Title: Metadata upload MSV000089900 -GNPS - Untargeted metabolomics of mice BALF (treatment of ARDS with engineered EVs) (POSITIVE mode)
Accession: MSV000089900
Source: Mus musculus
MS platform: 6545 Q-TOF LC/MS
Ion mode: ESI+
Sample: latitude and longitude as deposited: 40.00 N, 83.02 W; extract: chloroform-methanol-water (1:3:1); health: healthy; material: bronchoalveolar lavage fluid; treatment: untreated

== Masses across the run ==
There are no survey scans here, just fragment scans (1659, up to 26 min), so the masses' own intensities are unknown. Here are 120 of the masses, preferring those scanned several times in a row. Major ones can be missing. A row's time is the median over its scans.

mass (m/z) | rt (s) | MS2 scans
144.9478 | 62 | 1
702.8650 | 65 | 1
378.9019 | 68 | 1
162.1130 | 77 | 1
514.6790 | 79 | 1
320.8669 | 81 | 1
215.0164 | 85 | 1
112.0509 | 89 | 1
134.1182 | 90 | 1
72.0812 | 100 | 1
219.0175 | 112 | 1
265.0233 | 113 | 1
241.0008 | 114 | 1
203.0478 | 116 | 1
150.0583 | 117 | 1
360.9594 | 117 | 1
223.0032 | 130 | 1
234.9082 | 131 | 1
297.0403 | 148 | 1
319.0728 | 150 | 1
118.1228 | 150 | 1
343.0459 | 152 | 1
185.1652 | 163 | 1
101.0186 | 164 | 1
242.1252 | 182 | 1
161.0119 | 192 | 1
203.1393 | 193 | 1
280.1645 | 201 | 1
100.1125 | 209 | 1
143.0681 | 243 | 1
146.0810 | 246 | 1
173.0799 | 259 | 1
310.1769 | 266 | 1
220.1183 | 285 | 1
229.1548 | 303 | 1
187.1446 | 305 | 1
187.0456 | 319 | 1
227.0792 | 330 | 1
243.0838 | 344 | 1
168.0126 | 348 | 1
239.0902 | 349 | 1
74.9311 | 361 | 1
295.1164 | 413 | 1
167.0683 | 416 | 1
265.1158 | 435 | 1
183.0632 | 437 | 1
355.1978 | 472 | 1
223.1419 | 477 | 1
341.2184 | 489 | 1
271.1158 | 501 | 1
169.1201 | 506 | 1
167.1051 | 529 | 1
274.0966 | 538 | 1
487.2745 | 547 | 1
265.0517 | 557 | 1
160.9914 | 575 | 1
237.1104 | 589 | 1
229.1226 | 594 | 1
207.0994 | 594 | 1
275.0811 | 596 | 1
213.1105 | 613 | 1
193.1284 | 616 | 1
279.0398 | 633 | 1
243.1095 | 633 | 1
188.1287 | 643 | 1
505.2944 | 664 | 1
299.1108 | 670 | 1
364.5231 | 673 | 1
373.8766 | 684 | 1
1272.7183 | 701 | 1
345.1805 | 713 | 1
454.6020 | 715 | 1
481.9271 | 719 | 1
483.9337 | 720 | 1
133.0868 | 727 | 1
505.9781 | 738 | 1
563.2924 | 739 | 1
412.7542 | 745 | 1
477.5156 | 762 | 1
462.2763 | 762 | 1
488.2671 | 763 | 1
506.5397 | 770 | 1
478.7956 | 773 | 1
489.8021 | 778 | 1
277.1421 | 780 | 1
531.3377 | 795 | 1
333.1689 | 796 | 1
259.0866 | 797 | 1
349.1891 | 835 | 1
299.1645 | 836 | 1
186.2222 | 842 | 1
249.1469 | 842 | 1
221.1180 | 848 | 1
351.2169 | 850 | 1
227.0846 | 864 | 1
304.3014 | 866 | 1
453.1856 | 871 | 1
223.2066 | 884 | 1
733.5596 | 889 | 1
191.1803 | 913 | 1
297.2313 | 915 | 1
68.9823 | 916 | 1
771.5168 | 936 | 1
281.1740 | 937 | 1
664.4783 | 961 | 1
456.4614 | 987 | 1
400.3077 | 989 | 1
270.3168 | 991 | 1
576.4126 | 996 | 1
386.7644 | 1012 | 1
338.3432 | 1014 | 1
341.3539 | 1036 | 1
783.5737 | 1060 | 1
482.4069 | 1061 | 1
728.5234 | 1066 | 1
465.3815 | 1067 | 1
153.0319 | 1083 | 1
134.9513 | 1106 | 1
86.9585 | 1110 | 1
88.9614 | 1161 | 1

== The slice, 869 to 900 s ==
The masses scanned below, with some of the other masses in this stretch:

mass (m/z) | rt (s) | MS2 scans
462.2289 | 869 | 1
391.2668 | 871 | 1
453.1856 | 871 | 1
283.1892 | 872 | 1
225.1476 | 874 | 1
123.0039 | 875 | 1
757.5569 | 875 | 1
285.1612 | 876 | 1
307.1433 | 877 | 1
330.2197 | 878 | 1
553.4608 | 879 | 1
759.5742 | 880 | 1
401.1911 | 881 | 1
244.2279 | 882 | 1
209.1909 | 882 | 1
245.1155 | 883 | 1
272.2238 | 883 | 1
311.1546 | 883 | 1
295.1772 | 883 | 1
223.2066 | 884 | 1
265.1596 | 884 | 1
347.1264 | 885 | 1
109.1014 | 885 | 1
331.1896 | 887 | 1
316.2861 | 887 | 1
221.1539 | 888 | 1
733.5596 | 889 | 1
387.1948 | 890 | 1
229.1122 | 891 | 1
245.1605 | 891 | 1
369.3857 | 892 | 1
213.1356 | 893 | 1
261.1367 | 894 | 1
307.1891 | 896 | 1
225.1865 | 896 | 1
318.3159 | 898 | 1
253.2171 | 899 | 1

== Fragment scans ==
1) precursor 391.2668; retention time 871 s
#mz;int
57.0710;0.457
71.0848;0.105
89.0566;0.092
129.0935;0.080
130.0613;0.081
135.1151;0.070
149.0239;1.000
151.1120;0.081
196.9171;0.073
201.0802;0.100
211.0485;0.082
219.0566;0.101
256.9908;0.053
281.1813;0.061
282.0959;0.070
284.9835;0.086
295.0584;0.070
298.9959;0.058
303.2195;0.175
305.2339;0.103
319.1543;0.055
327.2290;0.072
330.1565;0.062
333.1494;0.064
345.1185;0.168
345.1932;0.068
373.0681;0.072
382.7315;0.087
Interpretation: Unassigned.

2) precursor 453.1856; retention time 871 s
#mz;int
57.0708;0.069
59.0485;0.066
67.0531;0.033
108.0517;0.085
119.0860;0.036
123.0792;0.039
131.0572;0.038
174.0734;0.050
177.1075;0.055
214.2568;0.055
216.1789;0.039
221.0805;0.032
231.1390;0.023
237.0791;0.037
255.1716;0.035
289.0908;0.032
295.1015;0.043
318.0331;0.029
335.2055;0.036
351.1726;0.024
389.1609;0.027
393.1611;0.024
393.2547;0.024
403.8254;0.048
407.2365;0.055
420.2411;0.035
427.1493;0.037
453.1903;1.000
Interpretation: Mass differences fit C2H4O2 to 393.1611.

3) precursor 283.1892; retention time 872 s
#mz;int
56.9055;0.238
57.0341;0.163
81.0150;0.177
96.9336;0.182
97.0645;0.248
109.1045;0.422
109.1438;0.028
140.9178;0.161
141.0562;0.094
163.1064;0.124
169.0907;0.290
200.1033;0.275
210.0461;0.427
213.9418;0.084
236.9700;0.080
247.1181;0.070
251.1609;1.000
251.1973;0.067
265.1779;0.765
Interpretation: Mass differences fit H2O to 265.1779, CH4O to 251.1609.

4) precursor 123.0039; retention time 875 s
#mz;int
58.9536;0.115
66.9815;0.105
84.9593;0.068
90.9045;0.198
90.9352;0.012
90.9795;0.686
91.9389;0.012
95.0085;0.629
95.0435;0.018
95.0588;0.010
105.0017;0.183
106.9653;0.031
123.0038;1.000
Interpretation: Reads as inorganic or metal-containing ion.

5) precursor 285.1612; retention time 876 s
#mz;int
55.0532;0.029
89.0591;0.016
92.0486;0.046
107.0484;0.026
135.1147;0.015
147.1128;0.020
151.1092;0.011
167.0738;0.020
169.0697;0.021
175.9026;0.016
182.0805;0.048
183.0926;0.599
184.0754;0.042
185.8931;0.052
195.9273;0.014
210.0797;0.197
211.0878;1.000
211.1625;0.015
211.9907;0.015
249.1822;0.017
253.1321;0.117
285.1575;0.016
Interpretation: Likely formula C17H20N2O2 ([M+H]+, ion C17H21N2O2+).
Peak formulas, by exact mass:
  92.0486 C6H6N+
  183.0926 C12H11N2+
  184.0754 C12H10NO+
  210.0797 C13H10N2O+•
  211.0878 C13H11N2O+ (loss of C4H10O)
  253.1321 C16H17N2O+ (loss of CH4O)
  285.1575 C17H21N2O2+ (precursor)

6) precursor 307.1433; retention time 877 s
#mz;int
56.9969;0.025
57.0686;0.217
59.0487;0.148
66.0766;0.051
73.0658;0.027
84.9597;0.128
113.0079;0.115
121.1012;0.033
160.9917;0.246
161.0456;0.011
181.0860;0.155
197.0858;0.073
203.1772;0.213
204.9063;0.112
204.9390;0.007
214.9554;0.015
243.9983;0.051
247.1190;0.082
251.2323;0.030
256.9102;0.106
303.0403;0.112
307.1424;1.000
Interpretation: Comes out with scan 5, and together they fit one molecule, C17H20N2O2, as [M+H]+ there and [M+Na]+ here. That would make the ion C17H20N2NaO2+.

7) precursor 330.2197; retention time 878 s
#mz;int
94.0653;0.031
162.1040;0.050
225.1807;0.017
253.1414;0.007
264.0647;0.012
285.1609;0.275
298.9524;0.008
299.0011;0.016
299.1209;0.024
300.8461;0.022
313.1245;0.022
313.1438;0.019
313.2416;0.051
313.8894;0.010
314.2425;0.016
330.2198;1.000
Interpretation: Mass differences fit C2H7N to 285.1609.

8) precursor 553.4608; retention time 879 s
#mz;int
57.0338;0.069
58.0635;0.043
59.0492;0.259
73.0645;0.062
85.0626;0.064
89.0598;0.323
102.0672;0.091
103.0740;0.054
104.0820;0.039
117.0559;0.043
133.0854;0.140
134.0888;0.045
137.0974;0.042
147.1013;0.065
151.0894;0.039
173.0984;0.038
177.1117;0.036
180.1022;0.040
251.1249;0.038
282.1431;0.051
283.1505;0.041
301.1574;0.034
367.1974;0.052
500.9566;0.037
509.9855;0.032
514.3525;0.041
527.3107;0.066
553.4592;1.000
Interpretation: No annotation.

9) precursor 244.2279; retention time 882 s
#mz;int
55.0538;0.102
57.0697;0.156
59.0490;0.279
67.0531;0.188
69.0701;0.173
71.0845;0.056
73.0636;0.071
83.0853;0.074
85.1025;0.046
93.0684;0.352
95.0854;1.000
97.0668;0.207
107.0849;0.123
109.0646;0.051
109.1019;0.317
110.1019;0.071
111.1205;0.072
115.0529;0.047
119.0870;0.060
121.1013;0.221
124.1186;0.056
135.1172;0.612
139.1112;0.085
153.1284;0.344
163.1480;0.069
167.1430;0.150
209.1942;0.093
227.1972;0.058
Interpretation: Likely formula C14H26O2 ([M+NH4]+, ion C14H30NO2+).
Peak formulas, by exact mass:
  55.0538 C4H7+
  57.0697 C4H9+
  59.0490 C3H7O+
  67.0531 C5H7+
  69.0701 C5H9+
  71.0845 C5H11+
  73.0636 C4H9O+
  83.0853 C6H11+
  95.0854 C7H11+
  107.0849 C8H11+
  109.0646 C7H9O+
  109.1019 C8H13+
  121.1013 C9H13+
  163.1480 C12H19+
  167.1430 C11H19O+

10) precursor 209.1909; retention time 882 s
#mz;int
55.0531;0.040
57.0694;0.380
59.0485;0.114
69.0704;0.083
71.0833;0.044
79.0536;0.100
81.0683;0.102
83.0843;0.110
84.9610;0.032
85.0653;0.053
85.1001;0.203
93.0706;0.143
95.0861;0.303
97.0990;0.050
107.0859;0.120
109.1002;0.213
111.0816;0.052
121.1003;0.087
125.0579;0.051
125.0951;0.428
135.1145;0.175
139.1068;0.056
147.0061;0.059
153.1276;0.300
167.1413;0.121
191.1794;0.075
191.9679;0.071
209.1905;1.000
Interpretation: Elutes with scan 9, and together they fit one molecule, C14H26O2, as [M+NH4]+ there and [M+H-H2O]+ here. So this ion is probably C14H25O+.
Peak formulas, by exact mass:
  55.0531 C4H7+
  57.0694 C4H9+
  59.0485 C3H7O+
  69.0704 C5H9+
  79.0536 C6H7+
  83.0843 C6H11+
  85.0653 C5H9O+
  85.1001 C6H13+
  93.0706 C7H9+
  95.0861 C7H11+
  107.0859 C8H11+
  109.1002 C8H13+
  111.0816 C7H11O+ (loss of C7H14)
  121.1003 C9H13+ (loss of C5H12O)
  125.0951 C8H13O+ (loss of C6H12)
  153.1276 C10H17O+ (loss of C4H8)
  191.1794 C14H23+ (loss of H2O)
  209.1905 C14H25O+ (precursor)

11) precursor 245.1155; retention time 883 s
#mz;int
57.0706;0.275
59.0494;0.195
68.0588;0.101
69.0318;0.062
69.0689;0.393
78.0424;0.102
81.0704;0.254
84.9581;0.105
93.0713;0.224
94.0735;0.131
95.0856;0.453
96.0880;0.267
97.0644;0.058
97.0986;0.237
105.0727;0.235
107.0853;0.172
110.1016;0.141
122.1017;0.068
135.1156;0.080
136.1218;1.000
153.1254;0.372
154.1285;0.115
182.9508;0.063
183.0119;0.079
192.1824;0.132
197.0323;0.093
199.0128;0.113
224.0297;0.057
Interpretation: Tentative composition C13H18NaO3+.

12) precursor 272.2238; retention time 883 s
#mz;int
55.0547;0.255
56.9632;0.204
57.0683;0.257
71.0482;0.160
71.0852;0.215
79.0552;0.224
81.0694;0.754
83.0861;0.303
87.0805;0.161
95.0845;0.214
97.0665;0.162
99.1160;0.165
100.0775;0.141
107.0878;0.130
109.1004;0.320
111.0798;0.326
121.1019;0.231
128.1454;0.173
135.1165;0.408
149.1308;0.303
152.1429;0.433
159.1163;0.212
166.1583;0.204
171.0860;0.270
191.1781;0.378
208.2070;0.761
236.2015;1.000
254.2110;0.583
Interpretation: Likely formula C15H29NO3 ([M+H]+, ion C15H30NO3+).
Possible structures for C15H29NO3 [M+H]+ (probability):
  15-amino-15-oxopentadecanoic acid, NC(=O)CCCCCCCCCCCCCC(=O)O (in silico) 0.16
  not listed 0.84
Peak formulas, by exact mass:
  55.0547 C4H7+
  71.0482 C4H7O+
  71.0852 C5H11+
  79.0552 C6H7+
  81.0694 C6H9+
  83.0861 C6H11+
  87.0805 C5H11O+
  95.0845 C7H11+
  99.1160 C7H15+
  109.1004 C8H13+
  111.0798 C7H11O+
  121.1019 C9H13+
  135.1165 C10H15+
  152.1429 C10H18N+
  159.1163 C12H15+
  166.1583 C11H20N+
  191.1781 C14H23+
  208.2070 C14H26N+ (loss of CH2O2 + H2O)
  236.2015 C15H26NO+ (loss of 2 H2O)
  254.2110 C15H28NO2+ (loss of H2O)

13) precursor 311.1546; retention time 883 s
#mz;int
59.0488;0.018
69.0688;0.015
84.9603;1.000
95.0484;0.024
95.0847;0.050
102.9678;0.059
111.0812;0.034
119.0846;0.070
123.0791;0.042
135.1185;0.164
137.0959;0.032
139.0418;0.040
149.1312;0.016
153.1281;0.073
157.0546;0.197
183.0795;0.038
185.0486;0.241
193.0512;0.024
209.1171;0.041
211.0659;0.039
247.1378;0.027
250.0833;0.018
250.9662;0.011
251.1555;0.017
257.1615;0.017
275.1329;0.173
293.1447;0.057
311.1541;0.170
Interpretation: Mass differences fit 2 H2O to 275.1329.

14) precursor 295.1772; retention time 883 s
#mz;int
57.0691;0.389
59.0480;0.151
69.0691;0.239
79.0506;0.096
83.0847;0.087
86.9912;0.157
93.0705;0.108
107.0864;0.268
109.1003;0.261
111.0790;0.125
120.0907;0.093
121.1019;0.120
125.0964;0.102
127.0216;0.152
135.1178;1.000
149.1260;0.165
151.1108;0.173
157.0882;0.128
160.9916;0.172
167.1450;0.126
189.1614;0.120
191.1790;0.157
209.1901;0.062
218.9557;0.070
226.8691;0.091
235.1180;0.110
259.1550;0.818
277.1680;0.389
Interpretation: Mass differences fit 2 H2O to 259.1550. Candidate ion formulas, none certain: C13H27O7+ 0.54; C14H23N4O3+ 0.44. The first would be C13H26O7 as [M+H]+. If C13H27O7+: fragments: 259.1550 C13H23O5+, 235.1180 C10H19O6+, 151.1108 C10H15O+, 135.1178 C10H15+, 125.0964 C8H13O+, 121.1019 C9H13+, 109.1003 C8H13+, 107.0864 C8H11+, 93.0705 C7H9+, 83.0847 C6H11+, 69.0691 C5H9+, 59.0480 C3H7O+, 57.0691 C4H9+.

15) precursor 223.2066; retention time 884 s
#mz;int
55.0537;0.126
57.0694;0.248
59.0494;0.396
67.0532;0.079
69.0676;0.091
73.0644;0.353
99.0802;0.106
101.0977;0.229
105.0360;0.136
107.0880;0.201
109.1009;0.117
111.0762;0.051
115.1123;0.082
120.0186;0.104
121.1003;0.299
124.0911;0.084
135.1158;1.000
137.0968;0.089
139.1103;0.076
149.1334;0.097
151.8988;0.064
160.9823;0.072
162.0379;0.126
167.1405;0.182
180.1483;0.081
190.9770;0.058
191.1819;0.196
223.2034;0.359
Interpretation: Likely formula C15H26O ([M+H]+, ion C15H27O+).
Peak formulas, by exact mass:
  55.0537 C4H7+
  57.0694 C4H9+
  59.0494 C3H7O+
  67.0532 C5H7+
  73.0644 C4H9O+
  99.0802 C6H11O+
  109.1009 C8H13+
  115.1123 C7H15O+
  121.1003 C9H13+
  135.1158 C10H15+ (loss of C5H12O)
  137.0968 C9H13O+ (loss of C6H14)
  149.1334 C11H17+ (loss of C4H10O)
  223.2034 C15H27O+ (precursor)

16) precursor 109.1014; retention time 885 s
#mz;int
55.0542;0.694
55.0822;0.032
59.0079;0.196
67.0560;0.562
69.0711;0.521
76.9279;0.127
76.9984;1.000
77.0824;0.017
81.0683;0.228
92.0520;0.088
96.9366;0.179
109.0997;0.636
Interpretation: Tentative composition C8H13+. This scan alone may not settle the call.

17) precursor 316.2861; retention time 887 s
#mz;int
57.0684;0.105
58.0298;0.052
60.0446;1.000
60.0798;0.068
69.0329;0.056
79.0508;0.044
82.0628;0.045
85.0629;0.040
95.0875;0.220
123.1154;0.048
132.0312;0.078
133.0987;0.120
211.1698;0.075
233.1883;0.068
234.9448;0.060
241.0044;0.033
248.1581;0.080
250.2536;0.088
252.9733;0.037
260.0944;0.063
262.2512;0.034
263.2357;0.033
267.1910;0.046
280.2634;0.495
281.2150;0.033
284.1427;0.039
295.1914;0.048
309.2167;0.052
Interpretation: Ion formula C18H38NO3+; adduct and structure open.
Peak formulas, by exact mass:
  58.0298 C2H4NO+
  60.0446 C2H6NO+
  60.0798 C3H10N+
  69.0329 C4H5O+
  250.2536 C17H32N+
  280.2634 C18H34NO+ (loss of 2 H2O)

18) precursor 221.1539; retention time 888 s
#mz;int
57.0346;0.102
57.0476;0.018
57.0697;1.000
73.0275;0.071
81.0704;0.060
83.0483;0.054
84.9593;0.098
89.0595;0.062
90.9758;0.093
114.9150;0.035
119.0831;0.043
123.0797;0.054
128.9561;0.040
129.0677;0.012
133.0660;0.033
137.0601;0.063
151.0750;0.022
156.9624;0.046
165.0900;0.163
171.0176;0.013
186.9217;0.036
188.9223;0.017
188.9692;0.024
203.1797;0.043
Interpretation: Likely 2,6-Di-tert-butyl-1,4-benzoquinone, CC(C)(C)C1=CC(=O)C=C(C(C)(C)C)C1=O (C14H20O2, [M+H]+). Class: Prenol lipids.
Possible structures for C14H20O2 [M+H]+ (probability):
  2,6-Di-tert-butyl-1,4-benzoquinone, CC(C)(C)C1=CC(=O)C=C(C(C)(C)C)C1=O 0.76
  CC(C)(C)C1=CC(=O)C(C(C)(C)C)=CC1=O 0.08
  not listed 0.16
Peak formulas, by exact mass:
  57.0346 C3H5O+
  57.0697 C4H9+ from *C(C)(C)C
  73.0275 C3H5O2+
  81.0704 C6H9+
  83.0483 C5H7O+
  123.0797 C8H11O+ (loss of C6H10O)
  137.0601 C8H9O2+ (loss of C6H12)
  165.0900 C10H13O2+ from *C1=CC(=O)C=C(C(C)(C)C)C1=O

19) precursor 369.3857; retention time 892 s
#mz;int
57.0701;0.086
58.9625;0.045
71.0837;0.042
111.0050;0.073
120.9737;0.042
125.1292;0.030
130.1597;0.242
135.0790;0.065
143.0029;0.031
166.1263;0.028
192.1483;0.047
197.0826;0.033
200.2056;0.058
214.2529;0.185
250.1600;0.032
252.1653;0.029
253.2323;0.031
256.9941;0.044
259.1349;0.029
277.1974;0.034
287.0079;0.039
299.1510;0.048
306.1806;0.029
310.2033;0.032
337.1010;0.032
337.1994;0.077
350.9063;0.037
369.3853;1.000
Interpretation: Tentative composition C23H49N2O+.

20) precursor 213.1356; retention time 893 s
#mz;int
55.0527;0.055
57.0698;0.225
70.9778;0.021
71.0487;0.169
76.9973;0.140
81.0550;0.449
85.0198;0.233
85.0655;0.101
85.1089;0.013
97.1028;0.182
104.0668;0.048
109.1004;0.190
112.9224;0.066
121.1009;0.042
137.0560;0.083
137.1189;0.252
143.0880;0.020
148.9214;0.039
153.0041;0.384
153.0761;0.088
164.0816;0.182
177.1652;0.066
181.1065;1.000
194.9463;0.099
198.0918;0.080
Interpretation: No annotation.

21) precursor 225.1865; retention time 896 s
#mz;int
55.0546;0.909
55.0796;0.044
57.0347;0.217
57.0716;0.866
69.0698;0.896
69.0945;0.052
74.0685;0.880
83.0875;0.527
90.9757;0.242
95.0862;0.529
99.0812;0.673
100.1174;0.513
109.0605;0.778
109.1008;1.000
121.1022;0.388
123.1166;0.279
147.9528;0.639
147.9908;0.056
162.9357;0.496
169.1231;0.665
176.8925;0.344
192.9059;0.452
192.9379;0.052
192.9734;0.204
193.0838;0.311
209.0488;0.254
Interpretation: Tentative composition C14H25O2+. Much of the strong signal is not assigned to this ion.

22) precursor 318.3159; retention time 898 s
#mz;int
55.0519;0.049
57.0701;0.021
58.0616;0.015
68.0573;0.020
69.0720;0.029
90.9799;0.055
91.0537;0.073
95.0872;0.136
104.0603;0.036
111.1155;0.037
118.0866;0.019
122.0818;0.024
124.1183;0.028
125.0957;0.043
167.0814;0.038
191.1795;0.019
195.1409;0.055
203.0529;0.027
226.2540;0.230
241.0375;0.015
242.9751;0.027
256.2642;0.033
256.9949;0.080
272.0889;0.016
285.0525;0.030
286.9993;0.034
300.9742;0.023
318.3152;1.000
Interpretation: Ion formula C22H40N+; adduct and structure open.

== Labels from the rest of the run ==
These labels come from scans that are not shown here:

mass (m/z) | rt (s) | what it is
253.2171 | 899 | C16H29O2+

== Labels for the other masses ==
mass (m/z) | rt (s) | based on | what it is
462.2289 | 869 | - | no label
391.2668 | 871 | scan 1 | no label
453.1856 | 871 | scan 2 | no label
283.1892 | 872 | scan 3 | no label
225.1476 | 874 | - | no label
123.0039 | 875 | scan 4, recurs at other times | probably an inorganic or metal-containing ion (perhaps background, or a peak's tail)
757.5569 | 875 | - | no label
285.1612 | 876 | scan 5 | probably C17H20N2O2 [M+H]+
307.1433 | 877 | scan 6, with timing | probably [M+Na]+ of the molecule that gives 285.1612 (C17H20N2O2)
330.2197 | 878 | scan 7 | no label
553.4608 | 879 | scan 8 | no label
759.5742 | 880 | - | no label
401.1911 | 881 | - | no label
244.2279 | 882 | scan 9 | probably C14H26O2 [M+NH4]+
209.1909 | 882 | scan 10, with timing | probably [M+H-H2O]+ of the molecule that gives 244.2279 (C14H26O2)
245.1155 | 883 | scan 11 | tentatively C13H18NaO3+
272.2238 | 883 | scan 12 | probably C15H29NO3 [M+H]+
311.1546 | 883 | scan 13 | no label
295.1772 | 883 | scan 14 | no label
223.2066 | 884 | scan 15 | probably C15H26O [M+H]+
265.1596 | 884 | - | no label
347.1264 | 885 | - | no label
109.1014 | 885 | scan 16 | tentatively C8H13+
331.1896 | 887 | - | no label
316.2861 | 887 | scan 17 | C18H38NO3+
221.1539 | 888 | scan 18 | likely 2,6-Di-tert-butyl-1,4-benzoquinone, C14H20O2 [M+H]+, usually a lab contaminant
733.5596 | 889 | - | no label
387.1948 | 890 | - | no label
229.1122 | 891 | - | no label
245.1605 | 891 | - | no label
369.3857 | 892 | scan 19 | tentatively C23H49N2O+
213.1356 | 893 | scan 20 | no label
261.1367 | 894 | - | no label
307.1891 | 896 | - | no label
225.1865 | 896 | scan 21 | tentatively C14H25O2+ (the spectrum may be mixed)
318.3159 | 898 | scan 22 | probably C22H40N+

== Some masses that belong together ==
- At 876 s, 2 masses probably come from one molecule, C17H20N2O2: 285.1612 [M+H]+ and 307.1433 [M+Na]+.
- At 882 s, 2 masses probably come from one molecule, C14H26O2: 244.2279 [M+NH4]+ and 209.1909 [M+H-H2O]+.